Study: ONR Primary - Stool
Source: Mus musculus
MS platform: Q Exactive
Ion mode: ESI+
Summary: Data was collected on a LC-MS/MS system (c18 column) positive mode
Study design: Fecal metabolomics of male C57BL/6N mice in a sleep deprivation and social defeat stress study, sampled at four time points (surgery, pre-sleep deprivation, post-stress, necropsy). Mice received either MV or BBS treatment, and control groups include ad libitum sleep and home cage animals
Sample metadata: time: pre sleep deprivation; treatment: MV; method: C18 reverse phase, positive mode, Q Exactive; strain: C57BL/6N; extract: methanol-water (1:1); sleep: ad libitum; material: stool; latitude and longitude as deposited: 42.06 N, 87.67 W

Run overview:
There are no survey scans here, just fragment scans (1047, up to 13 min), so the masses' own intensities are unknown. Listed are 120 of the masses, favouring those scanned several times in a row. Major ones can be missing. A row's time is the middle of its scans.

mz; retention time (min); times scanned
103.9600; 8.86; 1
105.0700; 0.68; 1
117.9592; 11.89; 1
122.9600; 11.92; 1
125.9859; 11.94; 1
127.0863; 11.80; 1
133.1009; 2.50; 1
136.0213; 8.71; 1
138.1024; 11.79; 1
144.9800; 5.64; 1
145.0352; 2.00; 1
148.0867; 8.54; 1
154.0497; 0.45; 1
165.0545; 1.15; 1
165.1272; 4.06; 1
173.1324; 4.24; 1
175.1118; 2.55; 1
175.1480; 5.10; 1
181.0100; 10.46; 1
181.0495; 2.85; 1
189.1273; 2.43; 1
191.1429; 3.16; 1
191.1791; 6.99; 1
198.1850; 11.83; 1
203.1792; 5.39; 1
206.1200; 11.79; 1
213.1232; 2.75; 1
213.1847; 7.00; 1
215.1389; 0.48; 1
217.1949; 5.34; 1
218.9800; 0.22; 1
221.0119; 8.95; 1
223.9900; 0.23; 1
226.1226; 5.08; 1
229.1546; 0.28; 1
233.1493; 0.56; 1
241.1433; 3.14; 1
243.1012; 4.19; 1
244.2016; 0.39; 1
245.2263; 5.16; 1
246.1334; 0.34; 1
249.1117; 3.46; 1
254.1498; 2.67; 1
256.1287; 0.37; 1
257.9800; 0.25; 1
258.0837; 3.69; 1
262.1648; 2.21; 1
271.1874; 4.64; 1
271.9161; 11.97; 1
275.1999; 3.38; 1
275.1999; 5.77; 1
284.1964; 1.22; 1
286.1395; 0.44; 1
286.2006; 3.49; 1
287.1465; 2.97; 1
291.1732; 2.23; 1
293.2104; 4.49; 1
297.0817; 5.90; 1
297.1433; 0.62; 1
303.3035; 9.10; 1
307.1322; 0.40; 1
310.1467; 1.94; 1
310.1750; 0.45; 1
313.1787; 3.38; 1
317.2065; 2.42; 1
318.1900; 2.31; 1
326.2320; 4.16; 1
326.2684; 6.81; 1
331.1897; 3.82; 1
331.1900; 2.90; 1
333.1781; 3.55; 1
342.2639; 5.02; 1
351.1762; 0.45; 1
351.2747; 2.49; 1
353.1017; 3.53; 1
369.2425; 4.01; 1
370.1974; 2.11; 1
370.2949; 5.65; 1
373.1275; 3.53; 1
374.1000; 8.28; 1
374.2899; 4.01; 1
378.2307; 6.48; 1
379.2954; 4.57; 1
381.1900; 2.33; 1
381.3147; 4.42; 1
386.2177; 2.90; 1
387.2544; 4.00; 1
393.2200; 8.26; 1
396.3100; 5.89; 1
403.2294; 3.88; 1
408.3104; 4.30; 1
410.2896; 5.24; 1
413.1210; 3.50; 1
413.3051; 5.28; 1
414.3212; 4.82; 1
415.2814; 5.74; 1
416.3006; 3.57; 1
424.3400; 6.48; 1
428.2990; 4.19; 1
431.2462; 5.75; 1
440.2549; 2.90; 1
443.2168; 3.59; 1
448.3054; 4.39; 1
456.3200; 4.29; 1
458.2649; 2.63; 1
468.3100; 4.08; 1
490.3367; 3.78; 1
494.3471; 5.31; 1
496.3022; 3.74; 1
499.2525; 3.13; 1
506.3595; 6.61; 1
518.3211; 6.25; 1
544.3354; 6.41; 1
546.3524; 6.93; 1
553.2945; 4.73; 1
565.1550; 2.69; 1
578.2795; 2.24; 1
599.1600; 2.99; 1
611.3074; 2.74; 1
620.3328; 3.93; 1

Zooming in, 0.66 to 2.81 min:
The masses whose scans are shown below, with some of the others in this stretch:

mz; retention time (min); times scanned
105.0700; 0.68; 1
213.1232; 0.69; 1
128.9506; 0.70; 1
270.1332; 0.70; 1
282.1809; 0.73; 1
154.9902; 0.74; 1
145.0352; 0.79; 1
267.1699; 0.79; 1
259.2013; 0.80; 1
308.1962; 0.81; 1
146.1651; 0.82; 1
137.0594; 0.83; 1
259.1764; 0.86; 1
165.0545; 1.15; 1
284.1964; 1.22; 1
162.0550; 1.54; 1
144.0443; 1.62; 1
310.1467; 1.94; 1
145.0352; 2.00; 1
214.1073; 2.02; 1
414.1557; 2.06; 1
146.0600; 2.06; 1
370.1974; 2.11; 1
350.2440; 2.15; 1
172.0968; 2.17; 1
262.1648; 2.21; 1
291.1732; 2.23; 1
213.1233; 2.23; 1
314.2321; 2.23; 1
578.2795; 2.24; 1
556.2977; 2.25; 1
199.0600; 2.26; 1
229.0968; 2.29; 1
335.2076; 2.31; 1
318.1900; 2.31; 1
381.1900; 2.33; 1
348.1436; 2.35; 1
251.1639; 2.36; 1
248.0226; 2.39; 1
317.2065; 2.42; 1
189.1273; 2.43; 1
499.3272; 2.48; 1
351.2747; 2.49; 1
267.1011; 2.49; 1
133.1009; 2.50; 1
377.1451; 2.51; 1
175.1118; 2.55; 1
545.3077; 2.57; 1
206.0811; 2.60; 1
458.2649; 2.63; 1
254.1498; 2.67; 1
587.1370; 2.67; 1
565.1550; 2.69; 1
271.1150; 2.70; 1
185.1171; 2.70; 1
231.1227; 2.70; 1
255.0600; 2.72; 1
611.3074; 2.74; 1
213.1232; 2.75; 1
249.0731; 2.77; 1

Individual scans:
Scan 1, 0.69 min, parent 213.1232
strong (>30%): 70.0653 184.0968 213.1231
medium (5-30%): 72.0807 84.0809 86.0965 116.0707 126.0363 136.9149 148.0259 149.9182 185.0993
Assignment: [M+H]+ of C10H16N2O3; a weak lead is Pro-Pro, O=C(O)C1CCCN1C(=O)C1CCCN1 or something close to it. Class: Carboxylic acids and derivatives.
Annotated peaks:
213.1231 C10H17N2O3+ precursor
184.0968 C9H14NO3+
116.0707 C5H10NO2+
86.0965 C5H12N+
84.0809 C5H10N+
72.0807 C4H10N+
70.0653 C4H8N+

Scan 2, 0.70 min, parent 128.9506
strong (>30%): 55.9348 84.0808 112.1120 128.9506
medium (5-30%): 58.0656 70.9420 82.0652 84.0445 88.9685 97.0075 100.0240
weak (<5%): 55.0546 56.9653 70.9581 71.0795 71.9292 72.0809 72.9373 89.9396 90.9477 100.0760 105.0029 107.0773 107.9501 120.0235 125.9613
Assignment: No confident formula. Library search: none.

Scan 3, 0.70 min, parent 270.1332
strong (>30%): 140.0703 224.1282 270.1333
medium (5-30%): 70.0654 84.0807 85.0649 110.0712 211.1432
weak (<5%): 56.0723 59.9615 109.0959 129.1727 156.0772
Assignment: Ion formula probably C13H20NO5+.
Annotated peaks:
270.1333 C13H20NO5+ precursor
224.1282 C12H18NO3+
140.0703 C7H10NO2+
85.0649 C5H9O+
84.0807 C5H10N+
70.0654 C4H8N+

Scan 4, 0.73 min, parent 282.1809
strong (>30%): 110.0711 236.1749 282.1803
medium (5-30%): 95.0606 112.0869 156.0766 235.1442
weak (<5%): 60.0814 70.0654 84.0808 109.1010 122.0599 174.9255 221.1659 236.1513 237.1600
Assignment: Likely 3-(1H-imidazol-5-yl)-2-(octanoylamino)propanoic acid, CCCCCCCC(=O)NC(Cc1cnc[nH]1)C(=O)O or a close isomer (C14H23N3O3, [M+H]+). Class: Carboxylic acids and derivatives.
Possible structures for C14H23N3O3 [M+H]+ (probability):
0.21 3-(1H-imidazol-5-yl)-2-(octanoylamino)propanoic acid, CCCCCCCC(=O)NC(Cc1cnc[nH]1)C(=O)O
0.79 none of these
Annotated peaks:
282.1803 C14H24N3O3+ precursor
237.1600 C13H21N2O2+
236.1749 C13H22N3O+
235.1442 C13H19N2O2+
156.0766 C6H10N3O2+
112.0869 C5H10N3+
110.0711 C5H8N3+
109.1010 C8H13+
95.0606 C5H7N2+
84.0808 C5H10N+
70.0654 C4H8N+
60.0814 C3H10N+

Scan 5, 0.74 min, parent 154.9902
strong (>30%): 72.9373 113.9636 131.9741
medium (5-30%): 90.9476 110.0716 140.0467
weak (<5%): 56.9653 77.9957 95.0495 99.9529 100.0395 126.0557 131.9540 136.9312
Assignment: Likely inorganic or metal-containing ion.

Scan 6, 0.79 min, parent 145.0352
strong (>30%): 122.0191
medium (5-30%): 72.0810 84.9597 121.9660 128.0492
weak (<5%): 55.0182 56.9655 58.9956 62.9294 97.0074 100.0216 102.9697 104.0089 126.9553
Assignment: No confident formula. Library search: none.

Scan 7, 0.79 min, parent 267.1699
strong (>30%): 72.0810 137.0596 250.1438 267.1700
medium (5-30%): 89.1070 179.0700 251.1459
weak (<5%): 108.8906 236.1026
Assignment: Likely COc1cc(CCC(=O)NCCCCN)ccc1O (C14H22N2O3, [M+H]+).
Possible structures for C14H22N2O3 [M+H]+ (probability):
0.77 COc1cc(CCC(=O)NCCCCN)ccc1O
0.23 none of these
Annotated peaks:
267.1700 C14H23N2O3+ precursor
250.1438 C14H20NO3+
179.0700 C10H11O3+
137.0596 C8H9O2+
89.1070 C4H13N2+
72.0810 C4H10N+

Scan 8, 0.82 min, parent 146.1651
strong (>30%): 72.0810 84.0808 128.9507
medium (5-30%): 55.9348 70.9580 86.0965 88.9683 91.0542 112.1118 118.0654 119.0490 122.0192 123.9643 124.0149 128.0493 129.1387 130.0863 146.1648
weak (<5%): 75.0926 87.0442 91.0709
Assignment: Composition C7H20N3+; not identified further.

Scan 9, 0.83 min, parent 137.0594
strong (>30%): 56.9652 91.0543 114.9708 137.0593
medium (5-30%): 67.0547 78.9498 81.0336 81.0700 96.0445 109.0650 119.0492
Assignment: Composition C8H9O2+; not identified further. May be an in-source fragment.

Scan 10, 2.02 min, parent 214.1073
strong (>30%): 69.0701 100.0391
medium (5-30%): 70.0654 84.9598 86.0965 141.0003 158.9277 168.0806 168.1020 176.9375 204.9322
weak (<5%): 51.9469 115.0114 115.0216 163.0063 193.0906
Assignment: Likely formula C10H15NO4 ([M+H]+, ion C10H16NO4+). A better scan would help confirm this.
Annotated peaks:
168.1020 C9H14NO2+
100.0391 C4H6NO2+
86.0965 C5H12N+
70.0654 C4H8N+
69.0701 C5H9+

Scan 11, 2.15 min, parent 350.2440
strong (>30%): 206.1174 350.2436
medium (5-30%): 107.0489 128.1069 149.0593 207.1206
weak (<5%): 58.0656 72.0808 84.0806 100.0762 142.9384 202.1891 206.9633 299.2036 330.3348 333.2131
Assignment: Likely formula C19H31N3O3 ([M+H]+, ion C19H32N3O3+).
Possible structures for C19H31N3O3 [M+H]+ (probability):
0.17 CCC(=O)NCCCCNCCCNC(=O)CCc1ccc(O)cc1 (in silico)
0.83 none of these
Annotated peaks:
350.2436 C19H32N3O3+ precursor
206.1174 C12H16NO2+
149.0593 C9H9O2+
128.1069 C7H14NO+
107.0489 C7H7O+

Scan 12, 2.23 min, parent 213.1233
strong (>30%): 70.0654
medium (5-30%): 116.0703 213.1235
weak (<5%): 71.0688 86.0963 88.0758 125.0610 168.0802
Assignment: [M+H]+ of C10H16N2O3; a weak lead is Pro-Pro, O=C(O)C1CCCN1C(=O)C1CCCN1 or something close to it.
Possible structures for C10H16N2O3 [M+H]+ (probability):
0.43 Pro-Pro, O=C(O)C1CCCN1C(=O)C1CCCN1
0.57 none of these
Annotated peaks:
213.1235 C10H17N2O3+ precursor
116.0703 C5H10NO2+
70.0654 C4H8N+

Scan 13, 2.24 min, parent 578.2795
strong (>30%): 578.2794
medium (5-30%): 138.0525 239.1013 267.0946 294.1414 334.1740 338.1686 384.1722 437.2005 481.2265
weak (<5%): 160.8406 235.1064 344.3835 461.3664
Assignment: Likely formula C25H41N5O9 ([M+Na]+, ion C25H41N5NaO9+).
Annotated peaks:
578.2794 C25H41N5NaO9+ precursor
481.2265 C20H34N4NaO8+
437.2005 C18H30N4NaO7+
384.1722 C12H26N5O9+
338.1686 C14H25N3NaO5+
334.1740 C15H25N3NaO4+
267.0946 C10H16N2NaO5+
239.1013 C9H13N5O3+•
235.1064 C10H13N5O2+•
138.0525 C5H9NNaO2+

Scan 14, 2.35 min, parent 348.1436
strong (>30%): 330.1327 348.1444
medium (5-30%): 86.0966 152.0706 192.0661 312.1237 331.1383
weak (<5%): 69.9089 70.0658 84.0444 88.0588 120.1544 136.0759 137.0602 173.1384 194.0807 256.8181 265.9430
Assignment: Likely formula C18H21NO6 ([M+H]+, ion C18H22NO6+).
Annotated peaks:
348.1444 C18H22NO6+ precursor
330.1327 C18H20NO5+
312.1237 C18H18NO4+
192.0661 C10H10NO3+
152.0706 C8H10NO2+
86.0966 C5H12N+

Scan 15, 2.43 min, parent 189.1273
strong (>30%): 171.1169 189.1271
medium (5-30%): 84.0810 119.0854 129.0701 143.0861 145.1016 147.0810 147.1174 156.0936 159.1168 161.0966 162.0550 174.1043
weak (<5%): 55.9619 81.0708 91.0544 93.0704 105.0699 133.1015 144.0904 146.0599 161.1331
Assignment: Neutral losses: H2O to 171.1169, C2H4 to 161.0966, C3H6 to 147.0810, C2H6O to 143.0861. By mass alone: 171.1169 C13H15+, 159.1168 C12H15+, 133.1015 C10H13+, 129.0701 C10H9+, 119.0854 C9H11+, 105.0699 C8H9+, 91.0544 C7H7+. No confident formula. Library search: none.

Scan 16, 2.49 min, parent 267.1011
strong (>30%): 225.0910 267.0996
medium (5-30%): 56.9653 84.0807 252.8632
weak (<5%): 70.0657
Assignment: Neutral losses: C2H2O to 225.0910. By mass alone: 84.0807 C5H10N+. No confident formula. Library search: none.

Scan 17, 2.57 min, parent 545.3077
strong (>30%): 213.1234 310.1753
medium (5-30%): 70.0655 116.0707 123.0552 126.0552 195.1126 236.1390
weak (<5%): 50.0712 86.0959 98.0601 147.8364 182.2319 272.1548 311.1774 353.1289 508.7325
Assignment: Ion formula probably C27H41N6O6+.
Annotated peaks:
310.1753 C15H24N3O4+
236.1390 C12H18N3O2+
213.1234 C10H17N2O3+
195.1126 C10H15N2O2+
126.0552 C6H8NO2+
123.0552 C6H7N2O+
116.0707 C5H10NO2+
70.0655 C4H8N+

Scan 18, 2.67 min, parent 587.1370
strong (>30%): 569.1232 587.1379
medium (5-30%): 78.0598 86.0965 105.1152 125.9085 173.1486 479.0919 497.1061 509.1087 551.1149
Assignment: Composition C26H28NaO14+; not identified further. Another ion of the same compound would help confirm this.

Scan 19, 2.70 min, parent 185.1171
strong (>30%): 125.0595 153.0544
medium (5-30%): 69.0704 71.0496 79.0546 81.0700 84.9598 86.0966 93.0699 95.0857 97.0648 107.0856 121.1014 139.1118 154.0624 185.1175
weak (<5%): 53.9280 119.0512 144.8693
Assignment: Neutral losses: CH2O2 to 139.1118, CH2O2 + H2O to 121.1014. By mass alone: 139.1118 C9H15O+, 125.0595 C7H9O2+, 121.1014 C9H13+, 107.0856 C8H11+, 97.0648 C6H9O+, 95.0857 C7H11+, 93.0699 C7H9+, 81.0700 C6H9+, 79.0546 C6H7+, 71.0496 C4H7O+. No confident formula. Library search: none.

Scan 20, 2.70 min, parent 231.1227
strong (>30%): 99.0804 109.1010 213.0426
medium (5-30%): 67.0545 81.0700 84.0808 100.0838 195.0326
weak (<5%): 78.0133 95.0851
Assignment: Neutral losses: C5H8O4 to 99.0804. By mass alone: 109.1010 C8H13+, 99.0804 C6H11O+, 84.0808 C5H10N+, 81.0700 C6H9+, 67.0545 C5H7+. No confident formula. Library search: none.

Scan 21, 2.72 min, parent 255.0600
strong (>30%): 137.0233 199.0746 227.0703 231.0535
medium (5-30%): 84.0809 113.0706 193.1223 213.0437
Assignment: By mass alone: 113.0706 C5H9N2O+. No confident formula. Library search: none.

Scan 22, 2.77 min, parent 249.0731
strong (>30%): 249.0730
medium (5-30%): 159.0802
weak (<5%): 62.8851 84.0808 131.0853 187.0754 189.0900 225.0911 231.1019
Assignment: By mass alone: 84.0808 C5H10N+. No confident formula. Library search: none.

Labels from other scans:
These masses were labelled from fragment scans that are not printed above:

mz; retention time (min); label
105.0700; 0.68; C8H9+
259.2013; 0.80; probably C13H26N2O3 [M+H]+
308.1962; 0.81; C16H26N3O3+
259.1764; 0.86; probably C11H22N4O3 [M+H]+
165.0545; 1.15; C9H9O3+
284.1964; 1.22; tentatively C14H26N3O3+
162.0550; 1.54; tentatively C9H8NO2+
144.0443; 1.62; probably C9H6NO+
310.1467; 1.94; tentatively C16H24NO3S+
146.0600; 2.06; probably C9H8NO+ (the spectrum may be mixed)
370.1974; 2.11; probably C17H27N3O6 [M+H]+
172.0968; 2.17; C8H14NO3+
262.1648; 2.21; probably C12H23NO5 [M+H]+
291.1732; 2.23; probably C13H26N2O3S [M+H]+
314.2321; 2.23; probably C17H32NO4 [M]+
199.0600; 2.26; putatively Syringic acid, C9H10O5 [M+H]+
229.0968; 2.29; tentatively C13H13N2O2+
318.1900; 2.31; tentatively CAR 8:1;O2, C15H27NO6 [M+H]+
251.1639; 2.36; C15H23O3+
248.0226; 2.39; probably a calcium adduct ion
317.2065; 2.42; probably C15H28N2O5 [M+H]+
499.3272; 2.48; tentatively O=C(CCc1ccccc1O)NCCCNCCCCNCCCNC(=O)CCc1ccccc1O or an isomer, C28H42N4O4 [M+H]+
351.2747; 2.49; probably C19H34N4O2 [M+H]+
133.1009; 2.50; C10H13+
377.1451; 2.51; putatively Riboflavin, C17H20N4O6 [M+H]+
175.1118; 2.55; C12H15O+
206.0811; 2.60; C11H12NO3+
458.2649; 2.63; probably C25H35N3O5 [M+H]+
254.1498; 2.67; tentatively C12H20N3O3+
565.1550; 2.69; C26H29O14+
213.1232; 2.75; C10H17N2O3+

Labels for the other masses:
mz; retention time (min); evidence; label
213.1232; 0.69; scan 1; tentatively Pro-Pro or an isomer, C10H16N2O3 [M+H]+
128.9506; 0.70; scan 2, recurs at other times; no label (perhaps background, or a peak's tail)
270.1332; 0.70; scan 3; tentatively C13H20NO5+
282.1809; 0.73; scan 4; likely 3-(1H-imidazol-5-yl)-2-(octanoylamino)propanoic acid or an isomer, C14H23N3O3 [M+H]+
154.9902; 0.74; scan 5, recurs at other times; probably an inorganic or metal-containing ion (perhaps background, or a peak's tail)
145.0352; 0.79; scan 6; no label
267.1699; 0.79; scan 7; likely COc1cc(CCC(=O)NCCCCN)ccc1O, C14H22N2O3 [M+H]+
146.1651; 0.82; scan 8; probably C7H20N3+
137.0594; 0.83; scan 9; probably C8H9O2+
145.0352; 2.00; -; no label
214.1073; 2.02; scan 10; probably C10H15NO4 [M+H]+
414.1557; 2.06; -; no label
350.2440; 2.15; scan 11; probably C19H31N3O3 [M+H]+
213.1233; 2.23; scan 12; tentatively Pro-Pro or an isomer, C10H16N2O3 [M+H]+
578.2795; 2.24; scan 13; probably C25H41N5O9 [M+Na]+
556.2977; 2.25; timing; probably [M+H]+ of the molecule that gives 578.2795 (C25H41N5O9)
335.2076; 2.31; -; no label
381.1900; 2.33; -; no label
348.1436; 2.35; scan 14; probably C18H21NO6 [M+H]+
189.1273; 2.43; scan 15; no label
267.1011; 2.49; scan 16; no label
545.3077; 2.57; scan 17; tentatively C27H41N6O6+
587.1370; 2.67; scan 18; probably C26H28NaO14+
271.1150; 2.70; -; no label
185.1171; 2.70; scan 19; no label
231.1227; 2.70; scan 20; no label
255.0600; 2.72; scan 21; no label
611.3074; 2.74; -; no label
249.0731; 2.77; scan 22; no label

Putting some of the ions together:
- At 2.24 min, 2 masses probably come from one molecule, C25H41N5O9: 578.2795 [M+Na]+ and 556.2977 [M+H]+.